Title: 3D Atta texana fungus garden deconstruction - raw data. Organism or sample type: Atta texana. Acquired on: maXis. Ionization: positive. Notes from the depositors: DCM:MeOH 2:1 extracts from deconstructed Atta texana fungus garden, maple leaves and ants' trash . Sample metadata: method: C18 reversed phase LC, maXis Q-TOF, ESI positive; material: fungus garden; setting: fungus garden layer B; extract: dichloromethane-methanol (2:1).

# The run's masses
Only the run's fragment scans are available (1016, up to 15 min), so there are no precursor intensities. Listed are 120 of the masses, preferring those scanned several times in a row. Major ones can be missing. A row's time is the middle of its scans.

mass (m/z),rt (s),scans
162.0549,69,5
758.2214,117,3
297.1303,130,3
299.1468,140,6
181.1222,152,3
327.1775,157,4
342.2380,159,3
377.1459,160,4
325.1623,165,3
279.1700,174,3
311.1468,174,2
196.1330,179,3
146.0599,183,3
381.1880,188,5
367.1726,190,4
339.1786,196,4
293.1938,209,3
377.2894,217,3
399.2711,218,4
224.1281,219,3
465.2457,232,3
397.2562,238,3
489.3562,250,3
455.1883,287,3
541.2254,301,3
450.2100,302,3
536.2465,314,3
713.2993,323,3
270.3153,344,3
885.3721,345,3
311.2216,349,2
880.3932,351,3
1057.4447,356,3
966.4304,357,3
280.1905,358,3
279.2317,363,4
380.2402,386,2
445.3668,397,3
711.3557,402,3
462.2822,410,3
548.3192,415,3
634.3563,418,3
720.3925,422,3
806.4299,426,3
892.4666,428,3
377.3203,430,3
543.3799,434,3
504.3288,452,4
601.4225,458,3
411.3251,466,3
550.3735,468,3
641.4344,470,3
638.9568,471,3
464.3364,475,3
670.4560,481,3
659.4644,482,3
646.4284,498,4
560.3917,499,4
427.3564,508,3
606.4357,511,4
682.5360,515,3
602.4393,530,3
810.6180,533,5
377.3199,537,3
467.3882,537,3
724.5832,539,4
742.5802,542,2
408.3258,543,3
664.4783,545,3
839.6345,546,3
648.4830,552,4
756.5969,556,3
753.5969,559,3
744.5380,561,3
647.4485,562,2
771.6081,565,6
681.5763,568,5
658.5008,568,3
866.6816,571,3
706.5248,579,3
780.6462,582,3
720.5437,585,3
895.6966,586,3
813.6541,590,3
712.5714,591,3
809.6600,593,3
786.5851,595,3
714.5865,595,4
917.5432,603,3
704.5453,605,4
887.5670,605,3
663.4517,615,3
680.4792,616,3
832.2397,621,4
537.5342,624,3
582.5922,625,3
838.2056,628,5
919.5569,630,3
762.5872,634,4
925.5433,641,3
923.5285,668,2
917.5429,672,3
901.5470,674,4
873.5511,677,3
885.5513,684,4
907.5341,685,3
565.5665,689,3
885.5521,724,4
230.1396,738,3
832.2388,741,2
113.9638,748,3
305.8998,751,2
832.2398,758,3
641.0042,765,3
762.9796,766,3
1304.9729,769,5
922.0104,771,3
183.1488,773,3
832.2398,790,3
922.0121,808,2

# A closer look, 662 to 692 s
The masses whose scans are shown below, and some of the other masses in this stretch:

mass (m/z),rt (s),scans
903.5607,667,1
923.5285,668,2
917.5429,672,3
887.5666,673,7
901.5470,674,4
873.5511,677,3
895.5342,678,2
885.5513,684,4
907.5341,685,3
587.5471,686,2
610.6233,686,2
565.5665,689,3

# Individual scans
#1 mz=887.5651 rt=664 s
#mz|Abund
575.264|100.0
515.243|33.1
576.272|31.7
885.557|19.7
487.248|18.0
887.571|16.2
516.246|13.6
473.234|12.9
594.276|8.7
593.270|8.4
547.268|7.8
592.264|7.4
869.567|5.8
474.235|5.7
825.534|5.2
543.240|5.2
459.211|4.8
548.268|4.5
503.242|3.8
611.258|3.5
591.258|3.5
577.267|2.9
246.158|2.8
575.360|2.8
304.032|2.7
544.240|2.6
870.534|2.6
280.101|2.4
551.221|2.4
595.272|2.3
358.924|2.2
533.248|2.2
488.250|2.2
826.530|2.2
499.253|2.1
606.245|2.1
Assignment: Ion formula probably C55H75N4O6+. A better scan would help confirm this. (p = 0.78).
Peaks: 459.211 C36H27+; 473.234 C31H29N4O+; 543.240 C34H31N4O3+; 575.264 C35H35N4O4+; 576.272 C37H38NO5+; 825.534 C53H69N4O4+; 887.571 C55H75N4O6+ (precursor)

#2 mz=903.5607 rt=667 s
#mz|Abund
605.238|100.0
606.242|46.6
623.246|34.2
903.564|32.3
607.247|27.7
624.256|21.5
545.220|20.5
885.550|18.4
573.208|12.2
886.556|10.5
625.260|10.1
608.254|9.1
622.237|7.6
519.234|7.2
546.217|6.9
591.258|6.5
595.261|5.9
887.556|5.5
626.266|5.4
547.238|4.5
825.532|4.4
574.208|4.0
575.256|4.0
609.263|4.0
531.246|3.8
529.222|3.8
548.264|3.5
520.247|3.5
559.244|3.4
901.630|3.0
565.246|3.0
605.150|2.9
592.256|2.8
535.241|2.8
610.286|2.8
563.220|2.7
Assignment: Ion formula probably C55H75N4O7+. (p = 0.51).
Structure candidates for C55H74N4O7 [M+H]+, most likely first: 10% C=Cc1c(C)c2cc3nc(c4c5[nH]c(cc6nc(cc1[nH]2)C(C=O)=C6CC)c(C)c5C(=O)C4(O)C(=O)OC)C(CCC(=O)OCCC(C)CCCC(C)CCCC(C)CCCC(C)C)C3C (in silico); 90% not listed
Peaks: 545.220 C33H29N4O4+; 575.256 C36H35N2O5+; 591.258 C35H35N4O5+; 605.238 C35H33N4O6+; 624.256 C35H36N4O7+•; 825.532 C53H69N4O4+; 885.550 C55H73N4O6+; 886.556 C55H74N4O6+•; 903.564 C55H75N4O7+ (precursor)

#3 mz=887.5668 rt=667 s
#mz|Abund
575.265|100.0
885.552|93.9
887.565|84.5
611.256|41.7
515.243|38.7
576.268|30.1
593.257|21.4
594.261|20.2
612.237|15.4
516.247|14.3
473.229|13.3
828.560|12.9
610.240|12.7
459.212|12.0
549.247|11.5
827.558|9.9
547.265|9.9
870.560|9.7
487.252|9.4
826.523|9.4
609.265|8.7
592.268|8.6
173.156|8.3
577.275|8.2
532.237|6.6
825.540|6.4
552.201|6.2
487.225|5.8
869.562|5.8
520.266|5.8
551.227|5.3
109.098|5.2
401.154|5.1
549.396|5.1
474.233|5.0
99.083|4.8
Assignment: Ion formula probably C55H75N4O6+. A better scan would help confirm this.

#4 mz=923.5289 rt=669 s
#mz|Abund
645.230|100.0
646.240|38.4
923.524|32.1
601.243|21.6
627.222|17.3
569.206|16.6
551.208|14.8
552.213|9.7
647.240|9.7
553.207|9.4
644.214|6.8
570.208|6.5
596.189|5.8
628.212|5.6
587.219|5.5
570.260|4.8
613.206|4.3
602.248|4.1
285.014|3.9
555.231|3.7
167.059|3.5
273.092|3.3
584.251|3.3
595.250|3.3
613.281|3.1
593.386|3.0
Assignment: C55H72N4NaO7+; most likely C55H72N4O7 as [M+Na]+. No structure assigned. A better scan would help confirm this. (p = 0.71).
Peaks: 551.208 C34H31O7+; 587.219 C36H31N2O6+; 613.206 C34H30N4NaO6+; 627.222 C35H32N4NaO6+; 645.230 C35H34N4NaO7+; 923.524 C55H72N4NaO7+ (precursor)

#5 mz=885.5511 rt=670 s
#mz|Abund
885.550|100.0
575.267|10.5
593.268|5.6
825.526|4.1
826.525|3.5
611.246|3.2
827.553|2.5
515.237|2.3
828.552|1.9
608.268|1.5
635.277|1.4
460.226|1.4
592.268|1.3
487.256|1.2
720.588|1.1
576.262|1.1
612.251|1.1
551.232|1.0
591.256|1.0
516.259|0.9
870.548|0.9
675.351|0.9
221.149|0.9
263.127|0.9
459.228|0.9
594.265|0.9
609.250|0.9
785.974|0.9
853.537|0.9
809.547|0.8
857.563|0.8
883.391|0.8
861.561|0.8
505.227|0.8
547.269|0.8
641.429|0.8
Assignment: Ion formula probably C55H73N4O6+. (p = 0.76). Likely class: Tetrapyrroles and derivatives.
Structure candidates for C55H72N4O6 [M+H]+, most likely first: 15% C=CC1=C(C)C2=NC1=CC1=NC(=C(CC)C1=CO)C=c1[nH]c3c(c1C)C(=O)C(C(=O)OC)C=3C1=NC(=C2)C(C)C1CCC(=O)OCC=C(C)CCCC(C)CCCC(C)CCCC(C)C; 5% CC=C1c2cc3[nH]c4c(c3C)C(=O)C(C(=O)OC)=c4c3nc(cc4[nH]c(cc(n2)C1C)c(=C(C)O)c4C)C(C)C3CCC(=O)OCC=C(C)CCCC(C)CCCC(C)CCC=C(C)C; 80% not listed
Peaks: 221.149 C9H21N2O4+; 263.127 C15H19O4+; 459.228 C28H31N2O4+; 460.226 C32H30NO2+; 487.256 C25H35N4O6+; 547.269 C34H35N4O3+; 575.267 C35H35N4O4+; 576.262 C36H36N2O5+•; 592.268 C37H38NO6+; 675.351 C41H47N4O5+; 825.526 C53H69N4O4+; 826.525 C54H70N2O5+•; 828.552 C53H72N4O4+•; 885.550 C55H73N4O6+ (precursor)

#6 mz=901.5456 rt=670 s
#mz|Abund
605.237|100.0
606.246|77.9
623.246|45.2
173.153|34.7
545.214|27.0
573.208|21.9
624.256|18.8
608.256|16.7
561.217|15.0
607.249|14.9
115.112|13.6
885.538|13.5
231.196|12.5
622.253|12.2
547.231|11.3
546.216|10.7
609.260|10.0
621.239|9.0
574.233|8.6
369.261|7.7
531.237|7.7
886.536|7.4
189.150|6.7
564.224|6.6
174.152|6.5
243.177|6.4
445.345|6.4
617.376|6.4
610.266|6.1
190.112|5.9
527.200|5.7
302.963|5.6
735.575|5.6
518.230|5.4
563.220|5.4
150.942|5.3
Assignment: Ion formula probably C55H73N4O7+. (p = 0.65). Likely class: Tetrapyrroles and derivatives.
Structure candidates for C55H72N4O7 [M+H]+, most likely first: 18% C=Cc1c(C)c2cc3nc(c4c5[nH]c(cc6nc(cc1[nH]2)C(C=O)=C6CC)c(C)c5C(=O)C4(O)C(=O)OC)C(CCC(=O)OCC=C(C)CCCC(C)CCCC(C)CCCC(C)C)C3C; 5% C=CC1=C(C)C2=NC1=CC1=NC(=C(CC)C1=CO)C=c1[nH]c3c(c1C)C(=O)C(O)(C(=O)OC)C=3C1=NC(=C2)C(C)C1CCC(=O)OCC=C(C)CCCC(C)CCCC(C)CCCC(C)C; 77% not listed
Peaks: 115.112 C7H15O+; 173.153 C10H21O2+; 231.196 C13H27O3+; 369.261 C16H37N2O7+; 545.214 C30H31N3O7+•; 563.220 C34H31N2O6+; 574.233 C35H32N3O5+; 605.237 C35H33N4O6+; 606.246 C37H36NO7+; 609.260 C36H37N2O7+; 622.253 C36H36N3O7+; 624.256 C35H36N4O7+•

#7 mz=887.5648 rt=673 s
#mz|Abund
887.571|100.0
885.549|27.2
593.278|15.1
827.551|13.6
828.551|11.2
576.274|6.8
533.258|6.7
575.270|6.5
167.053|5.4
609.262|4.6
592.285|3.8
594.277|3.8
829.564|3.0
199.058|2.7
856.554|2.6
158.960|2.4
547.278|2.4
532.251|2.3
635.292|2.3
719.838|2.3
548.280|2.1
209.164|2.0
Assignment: Ion formula probably C55H75N4O6+. A better scan would help confirm this.

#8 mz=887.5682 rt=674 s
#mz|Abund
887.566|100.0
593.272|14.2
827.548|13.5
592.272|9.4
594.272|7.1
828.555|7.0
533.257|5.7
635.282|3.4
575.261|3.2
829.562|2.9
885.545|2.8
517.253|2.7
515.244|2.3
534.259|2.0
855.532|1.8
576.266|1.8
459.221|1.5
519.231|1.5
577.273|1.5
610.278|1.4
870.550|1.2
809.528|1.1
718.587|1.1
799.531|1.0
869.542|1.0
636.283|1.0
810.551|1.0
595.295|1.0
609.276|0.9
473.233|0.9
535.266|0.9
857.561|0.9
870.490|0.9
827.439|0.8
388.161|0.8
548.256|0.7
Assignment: Ion formula probably C55H75N4O6+. (p = 0.80). Likely class: Tetrapyrroles and derivatives. A better scan would help confirm this.
Peaks: 459.221 C23H31N4O6+; 533.257 C35H35NO4+•; 548.256 C34H34N3O4+; 592.272 C37H38NO6+; 610.278 C35H38N4O6+•; 809.528 C54H69N2O4+; 827.548 C53H71N4O4+; 857.561 C54H73N4O5+; 887.566 C55H75N4O6+ (precursor)

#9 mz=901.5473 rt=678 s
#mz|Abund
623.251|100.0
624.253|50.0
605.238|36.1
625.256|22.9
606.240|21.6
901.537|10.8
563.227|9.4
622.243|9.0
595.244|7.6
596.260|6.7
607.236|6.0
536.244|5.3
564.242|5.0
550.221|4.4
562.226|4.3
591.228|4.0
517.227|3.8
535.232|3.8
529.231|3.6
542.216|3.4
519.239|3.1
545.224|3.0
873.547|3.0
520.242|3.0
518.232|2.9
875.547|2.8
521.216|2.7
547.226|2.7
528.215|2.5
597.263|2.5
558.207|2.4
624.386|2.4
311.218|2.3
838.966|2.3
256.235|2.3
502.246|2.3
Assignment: [M+H]+ of C55H72N4O7; a weak lead is C=CC1=C(C)C2=NC1=CC1=NC(=C(CC)C1=CO)C=c1[nH]c3c(c1C)C(=O)C(O)(C(=O)OC)C=3C1=NC(=C2)C(C)C1CCC(=O)OCC=C(C)CCCC(C)CCCC(C)CCCC(C)C or something close to it. (p = 0.56).
Peaks: 536.244 C34H34NO5+; 550.221 C34H32NO6+; 563.227 C33H31N4O5+; 595.244 C35H35N2O7+; 605.238 C35H33N4O6+; 623.251 C35H35N4O7+; 901.537 C55H73N4O7+ (precursor)

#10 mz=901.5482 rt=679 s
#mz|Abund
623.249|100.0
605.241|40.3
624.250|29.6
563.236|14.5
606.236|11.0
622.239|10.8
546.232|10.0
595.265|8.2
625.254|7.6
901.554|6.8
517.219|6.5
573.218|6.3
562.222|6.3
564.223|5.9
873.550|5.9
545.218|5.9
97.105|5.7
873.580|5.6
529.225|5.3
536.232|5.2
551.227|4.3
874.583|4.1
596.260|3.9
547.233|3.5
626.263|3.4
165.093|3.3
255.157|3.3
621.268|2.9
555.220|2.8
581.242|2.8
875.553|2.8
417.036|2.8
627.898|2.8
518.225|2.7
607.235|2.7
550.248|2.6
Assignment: [M+H]+ of C55H72N4O7; a weak lead is C=CC1=C(C)C2=NC1=CC1=NC(=C(CC)C1=CO)C=c1[nH]c3c(c1C)C(=O)C(O)(C(=O)OC)C=3C1=NC(=C2)C(C)C1CCC(=O)OCC=C(C)CCCC(C)CCCC(C)CCCC(C)C or something close to it. (p = 0.56).
Peaks: 517.219 C31H33O7+; 529.225 C33H29N4O3+; 545.218 C33H29N4O4+; 551.227 C32H31N4O5+; 562.222 C35H32NO6+; 605.241 C35H33N4O6+; 606.236 C36H34N2O7+•; 622.239 C35H34N4O7+•; 623.249 C35H35N4O7+; 873.550 C54H73N4O6+; 901.554 C55H73N4O7+ (precursor)

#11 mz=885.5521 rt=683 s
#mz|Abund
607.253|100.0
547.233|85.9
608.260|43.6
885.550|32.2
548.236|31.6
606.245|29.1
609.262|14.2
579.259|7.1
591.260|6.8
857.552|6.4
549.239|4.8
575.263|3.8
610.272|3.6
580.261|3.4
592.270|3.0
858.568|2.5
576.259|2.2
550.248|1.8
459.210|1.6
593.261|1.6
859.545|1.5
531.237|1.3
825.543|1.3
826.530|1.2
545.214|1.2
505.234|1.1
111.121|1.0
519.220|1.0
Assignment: C55H73N4O6+; most likely C55H72N4O6 as [M+H]+. No structure assigned. (p = 0.90). Likely class: Tetrapyrroles and derivatives.
Peaks: 547.233 C33H31N4O4+; 579.259 C34H35N4O5+; 591.260 C35H35N4O5+; 606.245 C35H34N4O6+•; 607.253 C35H35N4O6+; 608.260 C35H36N4O6+•; 885.550 C55H73N4O6+ (precursor)

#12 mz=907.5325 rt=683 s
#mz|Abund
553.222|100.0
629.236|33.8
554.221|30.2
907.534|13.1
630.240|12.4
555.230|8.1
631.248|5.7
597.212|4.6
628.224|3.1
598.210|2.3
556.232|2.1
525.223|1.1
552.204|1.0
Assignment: Elutes with scan 11, and the two masses fit one molecule, C55H72N4O6, as [M+H]+ there and [M+Na]+ here. That would make the ion C55H72N4NaO6+.
Structure candidates for C55H72N4O6 [M+Na]+, most likely first: 13% Pheophytin-b, C=Cc1c(C)c2cc3nc(c4c5[nH]c(cc6nc(cc1[nH]2)C(C=O)=C6CC)c(C)c5C(=O)C4C(=O)OC)C(CCC(=O)OCC=C(C)CCCC(C)CCCC(C)CCCC(C)C)C3C; 87% not listed
Peaks: 554.221 C36H30N2O4+•; 555.230 C36H31N2O4+; 597.212 C34H30N4NaO5+; 907.534 C55H72N4NaO6+ (precursor)

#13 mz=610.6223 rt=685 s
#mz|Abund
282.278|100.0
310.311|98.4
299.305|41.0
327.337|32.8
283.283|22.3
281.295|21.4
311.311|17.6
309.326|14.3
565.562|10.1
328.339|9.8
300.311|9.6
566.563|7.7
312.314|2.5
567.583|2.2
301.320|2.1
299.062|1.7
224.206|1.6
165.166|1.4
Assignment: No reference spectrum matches. Tentative formulas, best first: C38H80N3O2+ 0.44.

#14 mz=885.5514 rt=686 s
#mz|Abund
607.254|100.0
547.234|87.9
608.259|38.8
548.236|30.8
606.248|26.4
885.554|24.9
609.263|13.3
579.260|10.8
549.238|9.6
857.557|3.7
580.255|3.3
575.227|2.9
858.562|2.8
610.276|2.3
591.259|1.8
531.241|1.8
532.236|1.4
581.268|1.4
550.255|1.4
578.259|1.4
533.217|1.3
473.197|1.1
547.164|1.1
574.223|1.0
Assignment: C55H73N4O6+; most likely C55H72N4O6 as [M+H]+. No structure assigned. (p = 0.90). Likely class: Tetrapyrroles and derivatives.
Peaks: 547.234 C33H31N4O4+; 579.260 C34H35N4O5+; 606.248 C35H34N4O6+•; 607.254 C35H35N4O6+; 885.554 C55H73N4O6+ (precursor)

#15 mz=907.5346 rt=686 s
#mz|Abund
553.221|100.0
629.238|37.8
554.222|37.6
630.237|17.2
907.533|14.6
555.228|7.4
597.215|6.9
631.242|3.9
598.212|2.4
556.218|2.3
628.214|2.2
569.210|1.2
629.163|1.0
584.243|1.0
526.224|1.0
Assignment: Appears at about the same time as scan 11, and together they fit one molecule, C55H72N4O6, as [M+H]+ there and [M+Na]+ here. The ion is then C55H72N4NaO6+.
Structure candidates for C55H72N4O6 [M+Na]+, most likely first: 13% Pheophytin-b, C=Cc1c(C)c2cc3nc(c4c5[nH]c(cc6nc(cc1[nH]2)C(C=O)=C6CC)c(C)c5C(=O)C4C(=O)OC)C(CCC(=O)OCC=C(C)CCCC(C)CCCC(C)CCCC(C)C)C3C; 87% not listed

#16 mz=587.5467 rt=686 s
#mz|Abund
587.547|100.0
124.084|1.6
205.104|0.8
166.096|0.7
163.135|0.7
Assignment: The ion is C36H72N2NaO2+. This ion alone may not settle the call.

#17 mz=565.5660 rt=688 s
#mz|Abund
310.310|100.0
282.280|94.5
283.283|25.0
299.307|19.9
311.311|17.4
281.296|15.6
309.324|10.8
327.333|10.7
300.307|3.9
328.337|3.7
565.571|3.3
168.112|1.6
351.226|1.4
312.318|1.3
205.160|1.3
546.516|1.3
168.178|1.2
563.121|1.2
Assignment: Likely N-[2-(hexadecanoylamino)ethyl]octadecanamide, CCCCCCCCCCCCCCCCCC(=O)NCCNC(=O)CCCCCCCCCCCCCCC or a close isomer (C36H72N2O2, [M+H]+). (p = 0.73).
Peaks: 281.296 C18H37N2+; 282.280 C18H36NO+; 299.307 C18H39N2O+; 310.310 C20H40NO+; 565.571 C36H73N2O2+ (precursor)

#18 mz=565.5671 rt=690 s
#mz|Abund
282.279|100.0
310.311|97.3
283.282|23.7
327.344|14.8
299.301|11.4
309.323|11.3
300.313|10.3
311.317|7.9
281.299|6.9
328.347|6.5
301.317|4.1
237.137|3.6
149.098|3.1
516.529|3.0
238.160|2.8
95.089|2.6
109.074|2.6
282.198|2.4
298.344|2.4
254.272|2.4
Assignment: Likely N-[2-(hexadecanoylamino)ethyl]octadecanamide, CCCCCCCCCCCCCCCCCC(=O)NCCNC(=O)CCCCCCCCCCCCCCC or a close isomer (C36H72N2O2, [M+H]+). (p = 0.73). Likely class: Fatty Acyls. A better scan would help confirm this.
Peaks: 282.279 C18H36NO+; 310.311 C20H40NO+

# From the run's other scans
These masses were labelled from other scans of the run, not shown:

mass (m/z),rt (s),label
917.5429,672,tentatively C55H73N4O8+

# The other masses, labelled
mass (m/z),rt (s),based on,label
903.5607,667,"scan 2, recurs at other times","tentatively C55H75N4O7+ (perhaps background, or a peak's tail)"
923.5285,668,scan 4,probably C55H72N4O7 [M+Na]+
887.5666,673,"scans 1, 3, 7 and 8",tentatively C55H75N4O6+
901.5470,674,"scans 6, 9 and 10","tentatively C=CC1=C(C)C2=NC1=CC1=NC(=C(CC)C1=CO)C=c1[nH]c3c(c1C)C(=O)C(O)(C(=O)OC)C=3C1=NC(=C2)C(C)C1CCC(=O)OCC=C(C)CCCC(C)CCCC(C)CCCC(C)C or an isomer, C55H72N4O7 [M+H]+"
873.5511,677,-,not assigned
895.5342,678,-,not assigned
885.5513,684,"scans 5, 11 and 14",probably C55H72N4O6 [M+H]+
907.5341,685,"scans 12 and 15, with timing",probably [M+Na]+ of the molecule that gives 885.5513 (C55H72N4O6)
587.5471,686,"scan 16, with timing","probably [M+Na]+ of the molecule that gives 565.5665 (likely N-[2-(hexadecanoylamino)ethyl]octadecanamide or an isomer), usually a lab contaminant"
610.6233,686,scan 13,not assigned
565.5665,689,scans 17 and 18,"likely N-[2-(hexadecanoylamino)ethyl]octadecanamide or an isomer, C36H72N2O2 [M+H]+, usually a lab contaminant"

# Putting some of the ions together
- At 684 s, 2 masses probably come from one molecule, C55H72N4O6: 885.5513 [M+H]+ and 907.5341 [M+Na]+.
- At 689 s, 2 masses probably come from one molecule, likely N-[2-(hexadecanoylamino)ethyl]octadecanamide or an isomer (C36H72N2O2), usually a lab contaminant: 565.5665 [M+H]+ and 587.5471 [M+Na]+.